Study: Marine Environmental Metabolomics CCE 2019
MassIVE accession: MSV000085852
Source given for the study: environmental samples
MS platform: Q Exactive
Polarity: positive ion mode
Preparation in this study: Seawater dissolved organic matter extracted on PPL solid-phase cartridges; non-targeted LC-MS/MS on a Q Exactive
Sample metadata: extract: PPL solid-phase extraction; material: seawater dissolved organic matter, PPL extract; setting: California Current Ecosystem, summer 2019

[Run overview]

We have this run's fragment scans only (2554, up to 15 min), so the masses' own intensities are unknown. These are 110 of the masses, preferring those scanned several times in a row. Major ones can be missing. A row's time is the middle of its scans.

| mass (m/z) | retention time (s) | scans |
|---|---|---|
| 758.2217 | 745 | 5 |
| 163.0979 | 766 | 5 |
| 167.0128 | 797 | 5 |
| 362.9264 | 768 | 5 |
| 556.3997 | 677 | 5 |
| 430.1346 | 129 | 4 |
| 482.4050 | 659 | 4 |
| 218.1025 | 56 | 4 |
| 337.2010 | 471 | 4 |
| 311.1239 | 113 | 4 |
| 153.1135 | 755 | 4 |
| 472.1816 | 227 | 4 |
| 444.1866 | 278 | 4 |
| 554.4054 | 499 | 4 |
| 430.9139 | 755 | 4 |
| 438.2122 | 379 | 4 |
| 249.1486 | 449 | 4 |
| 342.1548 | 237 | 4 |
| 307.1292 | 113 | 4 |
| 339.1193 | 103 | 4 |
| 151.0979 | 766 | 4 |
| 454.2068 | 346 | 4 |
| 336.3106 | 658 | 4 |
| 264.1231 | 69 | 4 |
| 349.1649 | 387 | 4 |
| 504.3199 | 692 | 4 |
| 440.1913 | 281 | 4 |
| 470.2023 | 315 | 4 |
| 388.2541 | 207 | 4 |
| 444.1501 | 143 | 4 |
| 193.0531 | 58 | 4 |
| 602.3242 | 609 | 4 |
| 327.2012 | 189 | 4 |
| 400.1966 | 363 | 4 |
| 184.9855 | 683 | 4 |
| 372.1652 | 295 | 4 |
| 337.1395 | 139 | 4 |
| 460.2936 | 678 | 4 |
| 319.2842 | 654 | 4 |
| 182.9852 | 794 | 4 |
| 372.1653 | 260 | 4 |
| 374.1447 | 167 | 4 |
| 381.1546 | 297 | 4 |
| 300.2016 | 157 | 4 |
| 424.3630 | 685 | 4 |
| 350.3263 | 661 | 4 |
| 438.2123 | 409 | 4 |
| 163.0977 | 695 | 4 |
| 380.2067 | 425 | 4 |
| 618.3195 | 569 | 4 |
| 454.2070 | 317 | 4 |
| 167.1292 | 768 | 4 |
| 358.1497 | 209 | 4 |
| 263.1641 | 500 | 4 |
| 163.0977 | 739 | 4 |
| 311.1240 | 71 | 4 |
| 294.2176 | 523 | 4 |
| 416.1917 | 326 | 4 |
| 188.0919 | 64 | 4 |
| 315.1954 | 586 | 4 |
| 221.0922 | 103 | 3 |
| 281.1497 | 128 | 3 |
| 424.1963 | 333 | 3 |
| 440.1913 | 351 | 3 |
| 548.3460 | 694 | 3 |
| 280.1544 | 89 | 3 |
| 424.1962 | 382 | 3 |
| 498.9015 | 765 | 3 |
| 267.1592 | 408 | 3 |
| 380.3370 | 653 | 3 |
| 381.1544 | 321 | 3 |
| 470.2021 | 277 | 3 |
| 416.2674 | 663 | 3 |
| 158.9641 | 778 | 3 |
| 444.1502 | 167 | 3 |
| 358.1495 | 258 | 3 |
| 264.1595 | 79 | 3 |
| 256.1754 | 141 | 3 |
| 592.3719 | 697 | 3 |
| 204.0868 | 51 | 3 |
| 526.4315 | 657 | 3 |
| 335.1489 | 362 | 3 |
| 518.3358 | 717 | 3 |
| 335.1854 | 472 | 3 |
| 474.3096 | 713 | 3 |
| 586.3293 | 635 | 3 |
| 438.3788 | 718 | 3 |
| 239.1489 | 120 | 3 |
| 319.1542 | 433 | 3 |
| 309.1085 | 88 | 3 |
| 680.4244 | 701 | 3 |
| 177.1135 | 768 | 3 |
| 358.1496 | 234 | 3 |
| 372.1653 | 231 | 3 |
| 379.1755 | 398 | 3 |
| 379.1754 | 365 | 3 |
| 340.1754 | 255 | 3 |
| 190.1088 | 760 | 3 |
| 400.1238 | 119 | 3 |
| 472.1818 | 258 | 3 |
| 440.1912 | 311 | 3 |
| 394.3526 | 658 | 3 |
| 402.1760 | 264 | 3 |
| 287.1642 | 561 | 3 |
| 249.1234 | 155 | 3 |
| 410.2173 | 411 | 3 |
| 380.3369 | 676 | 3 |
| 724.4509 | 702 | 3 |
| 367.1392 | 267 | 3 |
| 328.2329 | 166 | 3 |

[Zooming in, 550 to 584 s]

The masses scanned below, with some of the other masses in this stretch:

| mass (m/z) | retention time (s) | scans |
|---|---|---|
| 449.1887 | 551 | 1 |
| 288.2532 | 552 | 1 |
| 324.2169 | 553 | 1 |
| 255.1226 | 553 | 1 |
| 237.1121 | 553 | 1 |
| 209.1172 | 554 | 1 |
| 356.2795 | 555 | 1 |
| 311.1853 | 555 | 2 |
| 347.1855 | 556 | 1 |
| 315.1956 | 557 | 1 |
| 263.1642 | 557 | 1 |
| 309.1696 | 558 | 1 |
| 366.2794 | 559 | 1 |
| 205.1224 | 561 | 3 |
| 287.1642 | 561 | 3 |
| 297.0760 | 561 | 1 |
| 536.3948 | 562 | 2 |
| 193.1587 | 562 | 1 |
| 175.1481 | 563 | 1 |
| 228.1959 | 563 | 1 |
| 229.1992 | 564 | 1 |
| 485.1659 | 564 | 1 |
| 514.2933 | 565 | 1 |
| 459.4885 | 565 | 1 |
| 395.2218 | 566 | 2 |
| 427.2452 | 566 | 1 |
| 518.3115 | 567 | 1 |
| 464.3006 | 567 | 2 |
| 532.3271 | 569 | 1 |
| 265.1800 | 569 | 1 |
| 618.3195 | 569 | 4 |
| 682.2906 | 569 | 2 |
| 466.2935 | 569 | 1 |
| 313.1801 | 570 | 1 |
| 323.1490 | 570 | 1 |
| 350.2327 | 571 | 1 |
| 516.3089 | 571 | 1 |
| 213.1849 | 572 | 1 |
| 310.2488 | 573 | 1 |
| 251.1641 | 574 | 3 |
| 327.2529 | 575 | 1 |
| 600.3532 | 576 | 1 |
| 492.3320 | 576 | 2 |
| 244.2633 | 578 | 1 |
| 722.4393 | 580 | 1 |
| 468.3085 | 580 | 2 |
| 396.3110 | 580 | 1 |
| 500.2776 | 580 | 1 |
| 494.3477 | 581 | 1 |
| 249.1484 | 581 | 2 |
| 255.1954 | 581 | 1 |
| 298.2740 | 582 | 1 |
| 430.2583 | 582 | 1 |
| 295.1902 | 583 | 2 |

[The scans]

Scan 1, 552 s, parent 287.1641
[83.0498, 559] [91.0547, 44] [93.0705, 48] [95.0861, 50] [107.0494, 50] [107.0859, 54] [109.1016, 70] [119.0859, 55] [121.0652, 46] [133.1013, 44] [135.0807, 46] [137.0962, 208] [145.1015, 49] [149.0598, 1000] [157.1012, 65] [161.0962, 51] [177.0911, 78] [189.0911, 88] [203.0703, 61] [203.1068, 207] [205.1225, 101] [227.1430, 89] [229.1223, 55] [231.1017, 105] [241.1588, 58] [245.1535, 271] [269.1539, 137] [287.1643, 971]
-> Ion formula C18H23O3+; adduct and structure open. Confidence 1.00.
Fragment ions:
  m/z 83.0498 C5H7O+
  m/z 91.0547 C7H7+
  m/z 93.0705 C7H9+
  m/z 95.0861 C7H11+
  m/z 107.0494 C7H7O+
  m/z 107.0859 C8H11+
  m/z 109.1016 C8H13+
  m/z 119.0859 C9H11+
  m/z 121.0652 C8H9O+
  m/z 135.0807 C9H11O+
  m/z 137.0962 C9H13O+
  m/z 149.0598 C9H9O2+
  m/z 157.1012 C12H13+
  m/z 161.0962 C11H13O+
  m/z 177.0911 C11H13O2+
  m/z 189.0911 C12H13O2+ (loss of C6H10O)
  m/z 203.0703 C12H11O3+ (loss of C6H12)
  m/z 203.1068 C13H15O2+ (loss of C5H8O)
  m/z 205.1225 C13H17O2+ (loss of C5H6O)
  m/z 227.1430 C16H19O+ (loss of C2H4O2)
  m/z 229.1223 C15H17O2+ (loss of C3H6O)
  m/z 231.1017 C14H15O3+ (loss of C4H8)
  m/z 241.1588 C17H21O+ (loss of CH2O2)
  m/z 245.1535 C16H21O2+ (loss of C2H2O)
  m/z 269.1539 C18H21O2+ (loss of H2O)
  m/z 287.1643 precursor

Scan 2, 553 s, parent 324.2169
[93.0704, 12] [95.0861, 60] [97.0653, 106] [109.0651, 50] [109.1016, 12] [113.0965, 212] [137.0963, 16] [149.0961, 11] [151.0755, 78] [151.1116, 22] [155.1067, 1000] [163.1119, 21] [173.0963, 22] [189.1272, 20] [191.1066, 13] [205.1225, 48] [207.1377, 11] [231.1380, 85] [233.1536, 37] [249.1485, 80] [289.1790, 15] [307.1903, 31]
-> Ion formula C18H30NO4+; adduct and structure open. Confidence 1.00.
Fragment ions:
  m/z 95.0861 C7H11+
  m/z 97.0653 C6H9O+
  m/z 109.0651 C7H9O+
  m/z 113.0965 C7H13O+
  m/z 151.0755 C9H11O2+
  m/z 155.1067 C9H15O2+
  m/z 205.1225 C13H17O2+
  m/z 231.1380 C15H19O2+
  m/z 249.1485 C15H21O3+ (loss of C3H9NO)

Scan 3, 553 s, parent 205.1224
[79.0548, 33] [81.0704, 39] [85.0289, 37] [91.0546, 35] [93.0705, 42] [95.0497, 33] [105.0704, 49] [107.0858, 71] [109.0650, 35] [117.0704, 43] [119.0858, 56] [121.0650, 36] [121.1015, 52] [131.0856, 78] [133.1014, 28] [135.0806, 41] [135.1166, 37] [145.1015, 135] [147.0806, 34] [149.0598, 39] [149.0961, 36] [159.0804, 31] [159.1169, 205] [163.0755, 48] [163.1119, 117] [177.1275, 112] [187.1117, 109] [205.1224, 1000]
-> Ion formula C13H17O2+; adduct and structure open. Confidence 1.00.
Fragment ions:
  m/z 79.0548 C6H7+
  m/z 81.0704 C6H9+
  m/z 85.0289 C4H5O2+
  m/z 91.0546 C7H7+
  m/z 93.0705 C7H9+
  m/z 95.0497 C6H7O+
  m/z 105.0704 C8H9+
  m/z 107.0858 C8H11+ (loss of C5H6O2)
  m/z 109.0650 C7H9O+ (loss of C6H8O)
  m/z 117.0704 C9H9+ (loss of C4H8O2)
  m/z 119.0858 C9H11+ (loss of C4H6O2)
  m/z 121.0650 C8H9O+ (loss of C5H8O)
  m/z 131.0856 C10H11+ (loss of C3H6O2)
  m/z 135.0806 C9H11O+ (loss of C4H6O)
  m/z 135.1166 C10H15+ (loss of C3H2O2)
  m/z 147.0806 C10H11O+ (loss of C3H6O)
  m/z 149.0598 C9H9O2+ (loss of C4H8)
  m/z 149.0961 C10H13O+ (loss of C3H4O)
  m/z 159.0804 C11H11O+ (loss of C2H6O)
  m/z 159.1169 C12H15+ (loss of CH2O2)
  m/z 163.0755 C10H11O2+ (loss of C3H6)
  m/z 163.1119 C11H15O+ (loss of C2H2O)
  m/z 177.1275 C12H17O+ (loss of CO)
  m/z 187.1117 C13H15O+ (loss of H2O)
  m/z 205.1224 precursor

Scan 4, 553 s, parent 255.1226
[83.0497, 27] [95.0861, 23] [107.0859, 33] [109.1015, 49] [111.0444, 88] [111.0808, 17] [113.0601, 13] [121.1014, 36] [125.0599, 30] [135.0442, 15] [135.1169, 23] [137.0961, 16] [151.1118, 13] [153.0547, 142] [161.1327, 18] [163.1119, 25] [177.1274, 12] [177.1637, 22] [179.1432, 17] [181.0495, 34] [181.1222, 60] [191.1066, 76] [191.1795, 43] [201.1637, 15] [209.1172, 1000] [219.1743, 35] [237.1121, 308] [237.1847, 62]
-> C13H19O5+; most likely C13H18O5 as [M+H]+. No structure assigned. Confidence 0.98.
Fragment ions:
  m/z 109.1015 C8H13+
  m/z 111.0444 C6H7O2+
  m/z 153.0547 C8H9O3+
  m/z 181.1222 C11H17O2+ (loss of C2H2O3)
  m/z 191.1066 C12H15O2+ (loss of CH2O2 + H2O)
  m/z 209.1172 C12H17O3+ (loss of CH2O2)
  m/z 237.1121 C13H17O4+ (loss of H2O)

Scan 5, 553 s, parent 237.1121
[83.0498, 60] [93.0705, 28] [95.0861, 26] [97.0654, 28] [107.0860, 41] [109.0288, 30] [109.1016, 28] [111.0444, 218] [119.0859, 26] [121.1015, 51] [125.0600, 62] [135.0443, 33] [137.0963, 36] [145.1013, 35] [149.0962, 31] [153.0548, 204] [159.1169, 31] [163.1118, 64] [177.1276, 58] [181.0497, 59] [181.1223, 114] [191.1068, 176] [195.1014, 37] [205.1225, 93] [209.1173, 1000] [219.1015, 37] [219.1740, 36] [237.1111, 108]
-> Appears at about the same time as scan 4, and the two masses fit one molecule, C13H18O5, as [M+H]+ there and [M+H-H2O]+ here. The ion is then C13H17O4+.
Fragment ions:
  m/z 83.0498 C5H7O+
  m/z 107.0860 C8H11+
  m/z 111.0444 C6H7O2+
  m/z 125.0600 C7H9O2+
  m/z 153.0548 C8H9O3+ (loss of C5H8O)
  m/z 163.1118 C11H15O+ (loss of C2H2O3)
  m/z 181.0497 C9H9O4+ (loss of C4H8)
  m/z 181.1223 C11H17O2+ (loss of C2O2)
  m/z 191.1068 C12H15O2+ (loss of CH2O2)
  m/z 209.1173 C12H17O3+ (loss of CO)
  m/z 237.1111 precursor

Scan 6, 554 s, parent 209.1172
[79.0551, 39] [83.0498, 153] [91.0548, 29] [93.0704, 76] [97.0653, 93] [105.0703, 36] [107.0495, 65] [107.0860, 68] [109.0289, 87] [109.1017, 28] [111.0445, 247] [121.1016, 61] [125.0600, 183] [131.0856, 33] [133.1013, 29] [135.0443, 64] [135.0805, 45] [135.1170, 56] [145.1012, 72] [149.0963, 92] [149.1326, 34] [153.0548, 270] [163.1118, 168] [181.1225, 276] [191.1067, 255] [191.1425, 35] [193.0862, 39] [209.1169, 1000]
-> Ion formula C12H17O3+; adduct and structure open. Confidence 1.00.
Fragment ions:
  m/z 79.0551 C6H7+
  m/z 83.0498 C5H7O+
  m/z 91.0548 C7H7+
  m/z 93.0704 C7H9+
  m/z 97.0653 C6H9O+
  m/z 105.0703 C8H9+
  m/z 107.0495 C7H7O+
  m/z 107.0860 C8H11+
  m/z 109.0289 C6H5O2+
  m/z 109.1017 C8H13+
  m/z 111.0445 C6H7O2+ (loss of C6H10O)
  m/z 125.0600 C7H9O2+ (loss of C5H8O)
  m/z 131.0856 C10H11+ (loss of C2H6O3)
  m/z 135.0443 C8H7O2+ (loss of C4H10O)
  m/z 135.0805 C9H11O+ (loss of C3H6O2)
  m/z 135.1170 C10H15+ (loss of C2H2O3)
  m/z 149.0963 C10H13O+ (loss of C2H4O2)
  m/z 153.0548 C8H9O3+ (loss of C4H8)
  m/z 163.1118 C11H15O+ (loss of CH2O2)
  m/z 181.1225 C11H17O2+ (loss of CO)
  m/z 191.1067 C12H15O2+ (loss of H2O)
  m/z 193.0862 C11H13O3+ (loss of CH4)
  m/z 209.1169 precursor

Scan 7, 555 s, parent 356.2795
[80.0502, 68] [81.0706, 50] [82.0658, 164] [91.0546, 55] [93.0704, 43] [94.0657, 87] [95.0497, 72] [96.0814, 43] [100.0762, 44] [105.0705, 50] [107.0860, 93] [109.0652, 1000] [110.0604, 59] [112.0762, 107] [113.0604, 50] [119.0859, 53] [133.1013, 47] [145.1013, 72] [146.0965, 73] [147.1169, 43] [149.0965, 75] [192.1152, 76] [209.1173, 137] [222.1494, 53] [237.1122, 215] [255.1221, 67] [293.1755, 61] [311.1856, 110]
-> Ion formula C20H38NO4+; adduct and structure open. Confidence 0.94.
Fragment ions:
  m/z 80.0502 C5H6N+
  m/z 81.0706 C6H9+
  m/z 82.0658 C5H8N+
  m/z 91.0546 C7H7+
  m/z 93.0704 C7H9+
  m/z 94.0657 C6H8N+
  m/z 95.0497 C6H7O+
  m/z 96.0814 C6H10N+
  m/z 100.0762 C5H10NO+
  m/z 105.0705 C8H9+
  m/z 107.0860 C8H11+
  m/z 109.0652 C7H9O+
  m/z 110.0604 C6H8NO+
  m/z 112.0762 C6H10NO+
  m/z 113.0604 C6H9O2+
  m/z 119.0859 C9H11+
  m/z 146.0965 C10H12N+
  m/z 147.1169 C11H15+
  m/z 149.0965 C10H13O+

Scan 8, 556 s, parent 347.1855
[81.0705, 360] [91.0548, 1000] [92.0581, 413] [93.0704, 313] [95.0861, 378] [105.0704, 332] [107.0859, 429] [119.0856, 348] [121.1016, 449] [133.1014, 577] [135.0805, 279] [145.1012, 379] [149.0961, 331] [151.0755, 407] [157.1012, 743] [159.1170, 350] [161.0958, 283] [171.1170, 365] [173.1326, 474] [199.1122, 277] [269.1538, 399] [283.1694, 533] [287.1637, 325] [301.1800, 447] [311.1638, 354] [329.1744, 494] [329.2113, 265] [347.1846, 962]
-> Ion formula C20H27O5+; adduct and structure open. Confidence 1.00.
Fragment ions:
  m/z 81.0705 C6H9+
  m/z 91.0548 C7H7+
  m/z 93.0704 C7H9+
  m/z 95.0861 C7H11+
  m/z 105.0704 C8H9+
  m/z 107.0859 C8H11+
  m/z 119.0856 C9H11+
  m/z 135.0805 C9H11O+
  m/z 149.0961 C10H13O+
  m/z 151.0755 C9H11O2+
  m/z 157.1012 C12H13+
  m/z 159.1170 C12H15+
  m/z 161.0958 C11H13O+
  m/z 171.1170 C13H15+
  m/z 173.1326 C13H17+
  m/z 199.1122 C14H15O+
  m/z 269.1538 C18H21O2+ (loss of C2H6O3)
  m/z 283.1694 C19H23O2+ (loss of CH2O2 + H2O)
  m/z 301.1800 C19H25O3+ (loss of CH2O2)
  m/z 347.1846 precursor

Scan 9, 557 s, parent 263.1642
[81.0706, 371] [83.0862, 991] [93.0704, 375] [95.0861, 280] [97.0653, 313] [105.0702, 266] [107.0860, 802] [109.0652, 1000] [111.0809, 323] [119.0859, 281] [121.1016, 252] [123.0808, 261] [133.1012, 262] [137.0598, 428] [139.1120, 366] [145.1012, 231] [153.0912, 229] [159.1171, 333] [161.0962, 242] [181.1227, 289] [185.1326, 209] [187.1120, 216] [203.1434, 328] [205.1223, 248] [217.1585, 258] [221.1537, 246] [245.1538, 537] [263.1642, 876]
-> Ion formula C16H23O3+; adduct and structure open. Confidence 1.00.
Fragment ions:
  m/z 81.0706 C6H9+
  m/z 83.0862 C6H11+
  m/z 93.0704 C7H9+
  m/z 95.0861 C7H11+
  m/z 97.0653 C6H9O+
  m/z 105.0702 C8H9+
  m/z 107.0860 C8H11+
  m/z 109.0652 C7H9O+
  m/z 111.0809 C7H11O+
  m/z 119.0859 C9H11+
  m/z 123.0808 C8H11O+
  m/z 137.0598 C8H9O2+
  m/z 139.1120 C9H15O+
  m/z 153.0912 C9H13O2+
  m/z 159.1171 C12H15+
  m/z 161.0962 C11H13O+
  m/z 181.1227 C11H17O2+ (loss of C5H6O)
  m/z 185.1326 C14H17+ (loss of C2H6O3)
  m/z 187.1120 C13H15O+ (loss of C3H8O2)
  m/z 203.1434 C14H19O+ (loss of C2H4O2)
  m/z 205.1223 C13H17O2+ (loss of C3H6O)
  m/z 217.1585 C15H21O+ (loss of CH2O2)
  m/z 221.1537 C14H21O2+ (loss of C2H2O)
  m/z 245.1538 C16H21O2+ (loss of H2O)
  m/z 263.1642 precursor

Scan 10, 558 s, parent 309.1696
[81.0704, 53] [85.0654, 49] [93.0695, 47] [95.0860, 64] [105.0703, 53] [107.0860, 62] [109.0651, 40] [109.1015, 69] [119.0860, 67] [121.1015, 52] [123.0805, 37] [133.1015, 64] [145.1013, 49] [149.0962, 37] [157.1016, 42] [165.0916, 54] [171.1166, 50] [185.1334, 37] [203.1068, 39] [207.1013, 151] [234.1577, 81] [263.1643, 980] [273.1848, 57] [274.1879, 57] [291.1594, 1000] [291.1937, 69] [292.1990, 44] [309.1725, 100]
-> Level 3: related to the [M+H]+ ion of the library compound, CC(C(=O)O)=C1CCC2(C)CCC(O)C(C)C2C1=O, with +C2H2O (+42.0106 Da). Likely C17H24O5, observed as [M+H]+. The scaffold is a hypothesis.
Fragment ions:
  m/z 81.0704 C6H9+
  m/z 93.0695 C7H9+
  m/z 95.0860 C7H11+
  m/z 105.0703 C8H9+
  m/z 107.0860 C8H11+
  m/z 109.0651 C7H9O+
  m/z 109.1015 C8H13+
  m/z 119.0860 C9H11+
  m/z 123.0805 C8H11O+
  m/z 149.0962 C10H13O+
  m/z 157.1016 C12H13+
  m/z 165.0916 C10H13O2+
  m/z 185.1334 C14H17+
  m/z 203.1068 C13H15O2+
  m/z 263.1643 C16H23O3+ (loss of CH2O2)
  m/z 291.1594 C17H23O4+ (loss of H2O)
  m/z 309.1725 precursor

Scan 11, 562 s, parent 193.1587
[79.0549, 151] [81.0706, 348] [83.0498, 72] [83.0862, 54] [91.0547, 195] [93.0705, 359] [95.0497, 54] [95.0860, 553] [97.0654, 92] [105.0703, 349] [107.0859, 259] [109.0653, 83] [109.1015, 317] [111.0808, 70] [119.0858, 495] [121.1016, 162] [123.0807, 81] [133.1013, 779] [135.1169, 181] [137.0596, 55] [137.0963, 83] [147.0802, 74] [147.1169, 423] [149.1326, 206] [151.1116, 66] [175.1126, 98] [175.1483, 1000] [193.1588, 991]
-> Ion formula C13H21O+; adduct and structure open. May be an in-source fragment. Confidence 1.00.
Fragment ions:
  m/z 79.0549 C6H7+
  m/z 81.0706 C6H9+
  m/z 83.0498 C5H7O+
  m/z 83.0862 C6H11+
  m/z 91.0547 C7H7+
  m/z 93.0705 C7H9+
  m/z 95.0497 C6H7O+ (loss of C7H14)
  m/z 95.0860 C7H11+ (loss of C6H10O)
  m/z 97.0654 C6H9O+ (loss of C7H12)
  m/z 105.0703 C8H9+ (loss of C5H12O)
  m/z 107.0859 C8H11+ (loss of C5H10O)
  m/z 109.0653 C7H9O+ (loss of C6H12)
  m/z 109.1015 C8H13+ (loss of C5H8O)
  m/z 111.0808 C7H11O+ (loss of C6H10)
  m/z 119.0858 C9H11+ (loss of C4H10O)
  m/z 123.0807 C8H11O+ (loss of C5H10)
  m/z 135.1169 C10H15+ (loss of C3H6O)
  m/z 137.0963 C9H13O+ (loss of C4H8)
  m/z 147.1169 C11H15+ (loss of C2H6O)
  m/z 149.1326 C11H17+ (loss of C2H4O)
  m/z 151.1116 C10H15O+ (loss of C3H6)
  m/z 175.1483 C13H19+ (loss of H2O)
  m/z 193.1588 precursor

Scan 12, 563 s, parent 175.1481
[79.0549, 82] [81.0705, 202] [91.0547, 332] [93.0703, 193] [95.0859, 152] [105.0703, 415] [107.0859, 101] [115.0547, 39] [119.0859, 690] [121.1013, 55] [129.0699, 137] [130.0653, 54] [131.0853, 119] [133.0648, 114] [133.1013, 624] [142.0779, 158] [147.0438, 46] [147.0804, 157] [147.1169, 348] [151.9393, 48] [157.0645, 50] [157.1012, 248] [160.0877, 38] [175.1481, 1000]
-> Ion formula C13H19+; adduct and structure open. May be an in-source fragment. Confidence 1.00.
Fragment ions:
  m/z 79.0549 C6H7+ (loss of C7H12)
  m/z 81.0705 C6H9+ (loss of C7H10)
  m/z 91.0547 C7H7+ (loss of C6H12)
  m/z 93.0703 C7H9+ (loss of C6H10)
  m/z 95.0859 C7H11+ (loss of C6H8)
  m/z 105.0703 C8H9+ (loss of C5H10)
  m/z 107.0859 C8H11+ (loss of C5H8)
  m/z 119.0859 C9H11+ (loss of C4H8)
  m/z 131.0853 C10H11+ (loss of C3H8)
  m/z 147.1169 C11H15+ (loss of C2H4)
  m/z 175.1481 precursor

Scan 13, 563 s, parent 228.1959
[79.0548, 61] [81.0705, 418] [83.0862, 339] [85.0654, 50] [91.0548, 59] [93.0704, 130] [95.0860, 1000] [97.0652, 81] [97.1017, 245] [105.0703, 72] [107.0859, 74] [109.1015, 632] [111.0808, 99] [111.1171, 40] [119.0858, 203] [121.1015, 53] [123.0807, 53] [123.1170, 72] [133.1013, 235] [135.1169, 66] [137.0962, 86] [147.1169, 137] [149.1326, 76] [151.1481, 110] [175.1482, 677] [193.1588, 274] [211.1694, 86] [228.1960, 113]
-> Ion formula C13H26NO2+; adduct and structure open. Confidence 1.00. Class: Fatty Acyls.
Fragment ions:
  m/z 79.0548 C6H7+
  m/z 81.0705 C6H9+
  m/z 83.0862 C6H11+
  m/z 85.0654 C5H9O+
  m/z 91.0548 C7H7+
  m/z 93.0704 C7H9+
  m/z 95.0860 C7H11+
  m/z 97.0652 C6H9O+
  m/z 97.1017 C7H13+
  m/z 105.0703 C8H9+
  m/z 107.0859 C8H11+
  m/z 109.1015 C8H13+
  m/z 111.0808 C7H11O+
  m/z 119.0858 C9H11+
  m/z 123.0807 C8H11O+
  m/z 123.1170 C9H15+
  m/z 135.1169 C10H15+
  m/z 147.1169 C11H15+
  m/z 149.1326 C11H17+
  m/z 151.1481 C11H19+ (loss of C2H7NO2)
  m/z 175.1482 C13H19+ (loss of 2 H2O + NH3)
  m/z 193.1588 C13H21O+ (loss of H2O + NH3)
  m/z 211.1694 C13H23O2+ (loss of NH3)
  m/z 228.1960 precursor

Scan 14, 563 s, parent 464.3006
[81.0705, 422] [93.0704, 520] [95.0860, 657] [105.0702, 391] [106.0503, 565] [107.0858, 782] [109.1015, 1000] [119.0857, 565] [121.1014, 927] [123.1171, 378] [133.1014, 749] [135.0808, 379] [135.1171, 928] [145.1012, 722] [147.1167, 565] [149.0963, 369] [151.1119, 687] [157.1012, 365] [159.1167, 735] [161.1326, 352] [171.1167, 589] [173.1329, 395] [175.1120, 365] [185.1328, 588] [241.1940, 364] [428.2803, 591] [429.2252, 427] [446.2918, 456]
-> C26H42NO6+; most likely C26H41NO6 as [M+H]+. No structure assigned. Confidence 0.87.
Fragment ions:
  m/z 81.0705 C6H9+
  m/z 93.0704 C7H9+
  m/z 95.0860 C7H11+
  m/z 105.0702 C8H9+
  m/z 106.0503 C3H8NO3+
  m/z 107.0858 C8H11+
  m/z 109.1015 C8H13+
  m/z 119.0857 C9H11+
  m/z 123.1171 C9H15+
  m/z 135.0808 C9H11O+
  m/z 135.1171 C10H15+
  m/z 147.1167 C11H15+
  m/z 149.0963 C10H13O+
  m/z 151.1119 C10H15O+
  m/z 157.1012 C12H13+
  m/z 159.1167 C12H15+
  m/z 161.1326 C12H17+
  m/z 171.1167 C13H15+
  m/z 173.1329 C13H17+
  m/z 175.1120 C12H15O+
  m/z 185.1328 C14H17+
  m/z 428.2803 C26H38NO4+ (loss of 2 H2O)
  m/z 446.2918 C26H40NO5+ (loss of H2O)

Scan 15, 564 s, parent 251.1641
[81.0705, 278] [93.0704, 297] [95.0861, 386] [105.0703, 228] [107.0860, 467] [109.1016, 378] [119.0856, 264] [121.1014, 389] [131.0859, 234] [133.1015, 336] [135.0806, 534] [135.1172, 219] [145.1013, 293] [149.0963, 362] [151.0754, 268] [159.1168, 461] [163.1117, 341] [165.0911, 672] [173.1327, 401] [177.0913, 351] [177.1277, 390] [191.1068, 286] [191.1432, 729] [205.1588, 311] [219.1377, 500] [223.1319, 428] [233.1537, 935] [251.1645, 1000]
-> Ion formula C15H23O3+; adduct and structure open. Confidence 1.00.
Fragment ions:
  m/z 81.0705 C6H9+
  m/z 93.0704 C7H9+
  m/z 95.0861 C7H11+
  m/z 105.0703 C8H9+
  m/z 107.0860 C8H11+
  m/z 109.1016 C8H13+
  m/z 119.0856 C9H11+
  m/z 131.0859 C10H11+
  m/z 135.0806 C9H11O+
  m/z 135.1172 C10H15+
  m/z 149.0963 C10H13O+
  m/z 151.0754 C9H11O2+
  m/z 159.1168 C12H15+ (loss of C3H8O3)
  m/z 163.1117 C11H15O+ (loss of C4H8O2)
  m/z 165.0911 C10H13O2+ (loss of C5H10O)
  m/z 173.1327 C13H17+ (loss of C2H6O3)
  m/z 177.0913 C11H13O2+ (loss of C4H10O)
  m/z 177.1277 C12H17O+ (loss of C3H6O2)
  m/z 191.1068 C12H15O2+ (loss of C3H8O)
  m/z 191.1432 C13H19O+ (loss of C2H4O2)
  m/z 205.1588 C14H21O+ (loss of CH2O2)
  m/z 219.1377 C14H19O2+ (loss of CH4O)
  m/z 233.1537 C15H21O2+ (loss of H2O)
  m/z 251.1645 precursor

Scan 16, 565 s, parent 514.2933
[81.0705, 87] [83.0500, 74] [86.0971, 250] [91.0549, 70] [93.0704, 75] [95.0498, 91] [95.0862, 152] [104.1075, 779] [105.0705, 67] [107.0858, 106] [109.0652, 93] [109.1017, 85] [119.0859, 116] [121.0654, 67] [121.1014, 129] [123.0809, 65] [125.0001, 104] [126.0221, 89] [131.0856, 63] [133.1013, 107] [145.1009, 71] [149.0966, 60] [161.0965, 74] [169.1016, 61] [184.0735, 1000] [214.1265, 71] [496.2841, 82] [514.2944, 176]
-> [M+H]+ of LPC 18:5, C26H44NO7P (rule-based lipid annotation).
Fragment ions:
  m/z 81.0705 C6H9+
  m/z 83.0500 C5H7O+
  m/z 86.0971 C5H12N+
  m/z 91.0549 C7H7+
  m/z 93.0704 C7H9+
  m/z 95.0498 C6H7O+
  m/z 95.0862 C7H11+
  m/z 104.1075 C5H14NO+
  m/z 105.0705 C8H9+
  m/z 107.0858 C8H11+
  m/z 109.0652 C7H9O+
  m/z 109.1017 C8H13+
  m/z 119.0859 C9H11+
  m/z 121.0654 C8H9O+
  m/z 123.0809 C8H11O+
  m/z 125.0001 C2H6O4P+
  m/z 131.0856 C10H11+
  m/z 149.0966 C10H13O+
  m/z 161.0965 C11H13O+
  m/z 169.1016 C13H13+
  m/z 184.0735 C5H15NO4P+
  m/z 496.2841 C26H43NO6P+ (loss of H2O)
  m/z 514.2944 precursor

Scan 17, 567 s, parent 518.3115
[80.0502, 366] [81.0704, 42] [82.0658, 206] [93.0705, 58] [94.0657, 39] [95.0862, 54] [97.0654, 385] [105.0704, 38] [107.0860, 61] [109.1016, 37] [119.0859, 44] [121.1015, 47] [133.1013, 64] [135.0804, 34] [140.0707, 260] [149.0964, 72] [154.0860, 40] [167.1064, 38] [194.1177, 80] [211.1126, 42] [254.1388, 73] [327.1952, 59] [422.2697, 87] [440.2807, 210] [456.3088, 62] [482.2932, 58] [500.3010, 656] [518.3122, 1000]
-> Ion formula C29H44NO7+; adduct and structure open. Confidence 0.98.
Fragment ions:
  m/z 80.0502 C5H6N+
  m/z 81.0704 C6H9+
  m/z 82.0658 C5H8N+
  m/z 93.0705 C7H9+
  m/z 94.0657 C6H8N+
  m/z 95.0862 C7H11+
  m/z 97.0654 C6H9O+
  m/z 105.0704 C8H9+
  m/z 107.0860 C8H11+
  m/z 109.1016 C8H13+
  m/z 119.0859 C9H11+
  m/z 135.0804 C9H11O+
  m/z 140.0707 C7H10NO2+
  m/z 149.0964 C10H13O+
  m/z 154.0860 C8H12NO2+
  m/z 167.1064 C10H15O2+
  m/z 194.1177 C11H16NO2+
  m/z 211.1126 C15H15O+
  m/z 254.1388 C13H20NO4+
  m/z 422.2697 C27H36NO3+
  m/z 440.2807 C27H38NO4+ (loss of C2H6O3)
  m/z 500.3010 C29H42NO6+ (loss of H2O)
  m/z 518.3122 precursor

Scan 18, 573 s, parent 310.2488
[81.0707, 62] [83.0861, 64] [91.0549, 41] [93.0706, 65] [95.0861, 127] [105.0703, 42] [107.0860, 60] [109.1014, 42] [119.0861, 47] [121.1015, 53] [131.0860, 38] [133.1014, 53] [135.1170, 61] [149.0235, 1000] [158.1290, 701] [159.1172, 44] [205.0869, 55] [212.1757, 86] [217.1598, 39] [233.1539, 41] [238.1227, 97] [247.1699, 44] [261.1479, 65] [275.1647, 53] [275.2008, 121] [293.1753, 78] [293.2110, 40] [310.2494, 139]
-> Fragments with one fitting formula: 158.1290 C7H16N3O+, 135.1170 C10H15+, 107.0860 C8H11+, 95.0861 C7H11+, 93.0706 C7H9+, 83.0861 C6H11+. No formula scored well. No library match.

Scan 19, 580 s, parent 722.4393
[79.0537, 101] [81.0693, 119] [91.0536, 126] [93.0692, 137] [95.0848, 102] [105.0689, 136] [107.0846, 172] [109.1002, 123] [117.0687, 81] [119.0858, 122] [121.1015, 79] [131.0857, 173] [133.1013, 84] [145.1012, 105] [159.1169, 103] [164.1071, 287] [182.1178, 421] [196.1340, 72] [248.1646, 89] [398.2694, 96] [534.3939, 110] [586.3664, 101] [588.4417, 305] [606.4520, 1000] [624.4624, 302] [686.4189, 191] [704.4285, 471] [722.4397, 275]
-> Level 4: C39H64NO9P | [M+H]+.
Fragment ions:
  m/z 79.0537 C6H7+
  m/z 81.0693 C6H9+
  m/z 91.0536 C7H7+
  m/z 93.0692 C7H9+
  m/z 119.0858 C9H11+
  m/z 131.0857 C10H11+
  m/z 159.1169 C12H15+
  m/z 164.1071 C10H14NO+
  m/z 182.1178 C10H16NO2+
  m/z 196.1340 C11H18NO2+
  m/z 248.1646 C15H22NO2+
  m/z 398.2694 C25H36NO3+
  m/z 534.3939 C28H57NO6P+
  m/z 586.3664 C34H53NO5P+
  m/z 624.4624 C39H62NO5+ (loss of H3PO4)
  m/z 686.4189 C39H61NO7P+ (loss of 2 H2O)
  m/z 704.4285 C39H63NO8P+ (loss of H2O)
  m/z 722.4397 precursor

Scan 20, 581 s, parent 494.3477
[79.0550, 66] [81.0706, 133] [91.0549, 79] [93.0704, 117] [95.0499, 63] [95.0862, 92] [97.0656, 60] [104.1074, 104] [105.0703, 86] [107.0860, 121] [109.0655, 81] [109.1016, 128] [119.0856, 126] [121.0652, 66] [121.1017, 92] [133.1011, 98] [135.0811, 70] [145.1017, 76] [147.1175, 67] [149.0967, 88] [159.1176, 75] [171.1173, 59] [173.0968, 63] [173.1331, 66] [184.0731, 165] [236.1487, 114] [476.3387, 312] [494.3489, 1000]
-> Losses from the precursor: H2O to 476.3387. Fragments with one fitting formula: 173.1331 C13H17+, 171.1173 C13H15+, 159.1176 C12H15+, 149.0967 C10H13O+, 147.1175 C11H15+, 135.0811 C9H11O+, 121.0652 C8H9O+, 119.0856 C9H11+, 109.1016 C8H13+, 109.0655 C7H9O+, 107.0860 C8H11+, 105.0703 C8H9+, 104.1074 C5H14NO+, 95.0862 C7H11+, 95.0499 C6H7O+, 93.0704 C7H9+, 91.0549 C7H7+, 81.0706 C6H9+. No formula scored well. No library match.

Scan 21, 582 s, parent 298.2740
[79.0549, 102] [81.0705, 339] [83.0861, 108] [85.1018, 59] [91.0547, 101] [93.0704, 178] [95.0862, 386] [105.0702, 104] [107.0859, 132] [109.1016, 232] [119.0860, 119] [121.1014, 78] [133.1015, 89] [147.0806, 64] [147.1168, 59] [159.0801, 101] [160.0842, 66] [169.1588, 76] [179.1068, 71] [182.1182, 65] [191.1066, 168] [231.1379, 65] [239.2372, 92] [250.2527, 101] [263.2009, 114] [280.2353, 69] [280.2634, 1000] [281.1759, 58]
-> C18H36NO2+; most likely C18H35NO2 as [M+H]+. No structure assigned. Confidence 0.84.
Fragment ions:
  m/z 79.0549 C6H7+
  m/z 81.0705 C6H9+
  m/z 83.0861 C6H11+
  m/z 85.1018 C6H13+
  m/z 91.0547 C7H7+
  m/z 93.0704 C7H9+
  m/z 95.0862 C7H11+
  m/z 105.0702 C8H9+
  m/z 107.0859 C8H11+
  m/z 109.1016 C8H13+
  m/z 119.0860 C9H11+
  m/z 147.1168 C11H15+
  m/z 169.1588 C11H21O+
  m/z 239.2372 C16H31O+ (loss of C2H5NO)
  m/z 250.2527 C17H32N+ (loss of CH4O2)
  m/z 280.2634 C18H34NO+ (loss of H2O)

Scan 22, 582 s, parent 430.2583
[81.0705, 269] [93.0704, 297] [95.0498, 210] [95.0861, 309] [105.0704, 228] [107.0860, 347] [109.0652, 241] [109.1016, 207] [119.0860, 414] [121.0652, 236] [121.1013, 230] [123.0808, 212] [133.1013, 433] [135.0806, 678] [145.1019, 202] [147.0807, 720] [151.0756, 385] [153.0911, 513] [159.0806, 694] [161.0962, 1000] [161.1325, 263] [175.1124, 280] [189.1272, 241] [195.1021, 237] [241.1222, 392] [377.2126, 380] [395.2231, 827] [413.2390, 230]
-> C25H36NO5+; most likely C25H32O5 as [M+NH4]+. No structure assigned. Confidence 0.94.
Fragment ions:
  m/z 81.0705 C6H9+
  m/z 93.0704 C7H9+
  m/z 95.0498 C6H7O+
  m/z 95.0861 C7H11+
  m/z 105.0704 C8H9+
  m/z 107.0860 C8H11+
  m/z 109.0652 C7H9O+
  m/z 109.1016 C8H13+
  m/z 119.0860 C9H11+
  m/z 121.0652 C8H9O+
  m/z 123.0808 C8H11O+
  m/z 135.0806 C9H11O+
  m/z 147.0807 C10H11O+
  m/z 151.0756 C9H11O2+
  m/z 153.0911 C9H13O2+
  m/z 159.0806 C11H11O+
  m/z 161.0962 C11H13O+
  m/z 161.1325 C12H17+
  m/z 175.1124 C12H15O+
  m/z 189.1272 C13H17O+
  m/z 195.1021 C11H15O3+
  m/z 241.1222 C16H17O2+
  m/z 377.2126 C25H29O3+ (loss of 2 H2O + NH3)
  m/z 395.2231 C25H31O4+ (loss of H2O + NH3)

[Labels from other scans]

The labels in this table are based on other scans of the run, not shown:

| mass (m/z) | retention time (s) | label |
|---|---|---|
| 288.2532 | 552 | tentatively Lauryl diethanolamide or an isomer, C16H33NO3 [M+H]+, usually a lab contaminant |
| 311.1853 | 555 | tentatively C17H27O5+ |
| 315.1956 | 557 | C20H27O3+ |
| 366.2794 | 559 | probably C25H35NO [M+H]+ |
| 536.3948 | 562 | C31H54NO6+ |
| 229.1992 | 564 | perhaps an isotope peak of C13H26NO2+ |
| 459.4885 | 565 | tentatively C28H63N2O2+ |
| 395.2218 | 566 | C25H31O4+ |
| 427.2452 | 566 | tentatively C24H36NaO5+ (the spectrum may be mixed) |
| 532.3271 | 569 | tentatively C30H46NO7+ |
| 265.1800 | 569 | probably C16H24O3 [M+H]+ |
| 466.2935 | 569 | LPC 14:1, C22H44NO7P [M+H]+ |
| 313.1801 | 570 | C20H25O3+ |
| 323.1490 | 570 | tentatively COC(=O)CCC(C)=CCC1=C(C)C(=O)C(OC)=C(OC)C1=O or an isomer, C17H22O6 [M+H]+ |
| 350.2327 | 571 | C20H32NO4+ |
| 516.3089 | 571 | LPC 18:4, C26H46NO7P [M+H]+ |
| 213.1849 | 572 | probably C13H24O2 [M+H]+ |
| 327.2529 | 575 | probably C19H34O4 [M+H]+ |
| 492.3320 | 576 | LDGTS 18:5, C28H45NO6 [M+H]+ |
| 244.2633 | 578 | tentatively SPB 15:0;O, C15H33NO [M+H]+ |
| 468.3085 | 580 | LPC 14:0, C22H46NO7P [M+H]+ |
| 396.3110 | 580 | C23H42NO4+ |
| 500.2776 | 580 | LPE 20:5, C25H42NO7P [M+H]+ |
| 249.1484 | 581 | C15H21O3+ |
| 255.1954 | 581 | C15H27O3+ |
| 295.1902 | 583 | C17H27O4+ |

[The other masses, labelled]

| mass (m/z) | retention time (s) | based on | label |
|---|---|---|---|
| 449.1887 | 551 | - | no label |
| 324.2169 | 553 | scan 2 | C18H30NO4+ |
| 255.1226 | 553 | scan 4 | probably C13H18O5 [M+H]+ |
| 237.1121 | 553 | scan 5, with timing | probably [M+H-H2O]+ of the molecule that gives 255.1226 (C13H18O5) |
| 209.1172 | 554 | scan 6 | C12H17O3+ |
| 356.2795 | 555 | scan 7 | C20H38NO4+ |
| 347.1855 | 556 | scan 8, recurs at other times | C20H27O5+ (perhaps background, or a peak's tail) |
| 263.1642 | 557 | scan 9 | C16H23O3+ |
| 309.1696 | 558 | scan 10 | probably C17H24O5 [M+H]+ |
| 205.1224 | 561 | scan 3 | C13H17O2+ |
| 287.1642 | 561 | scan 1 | C18H23O3+ |
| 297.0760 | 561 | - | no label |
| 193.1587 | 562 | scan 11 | C13H21O+ |
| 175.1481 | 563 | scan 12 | C13H19+ |
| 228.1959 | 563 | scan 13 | C13H26NO2+ |
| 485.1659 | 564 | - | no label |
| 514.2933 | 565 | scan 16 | LPC 18:5, C26H44NO7P [M+H]+ |
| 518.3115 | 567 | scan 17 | C29H44NO7+ |
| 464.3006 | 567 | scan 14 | probably C26H41NO6 [M+H]+ |
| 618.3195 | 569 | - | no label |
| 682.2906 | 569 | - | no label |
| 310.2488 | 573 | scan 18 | no label |
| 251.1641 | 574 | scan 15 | C15H23O3+ |
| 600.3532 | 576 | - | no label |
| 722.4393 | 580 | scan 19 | probably C39H64NO9P [M+H]+ |
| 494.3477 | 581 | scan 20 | no label |
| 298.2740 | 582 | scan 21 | probably C18H35NO2 [M+H]+ |
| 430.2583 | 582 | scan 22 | probably C25H32O5 [M+NH4]+ |

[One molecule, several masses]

- At 553 s, 2 masses probably come from one molecule, C13H18O5: 255.1226 [M+H]+ and 237.1121 [M+H-H2O]+.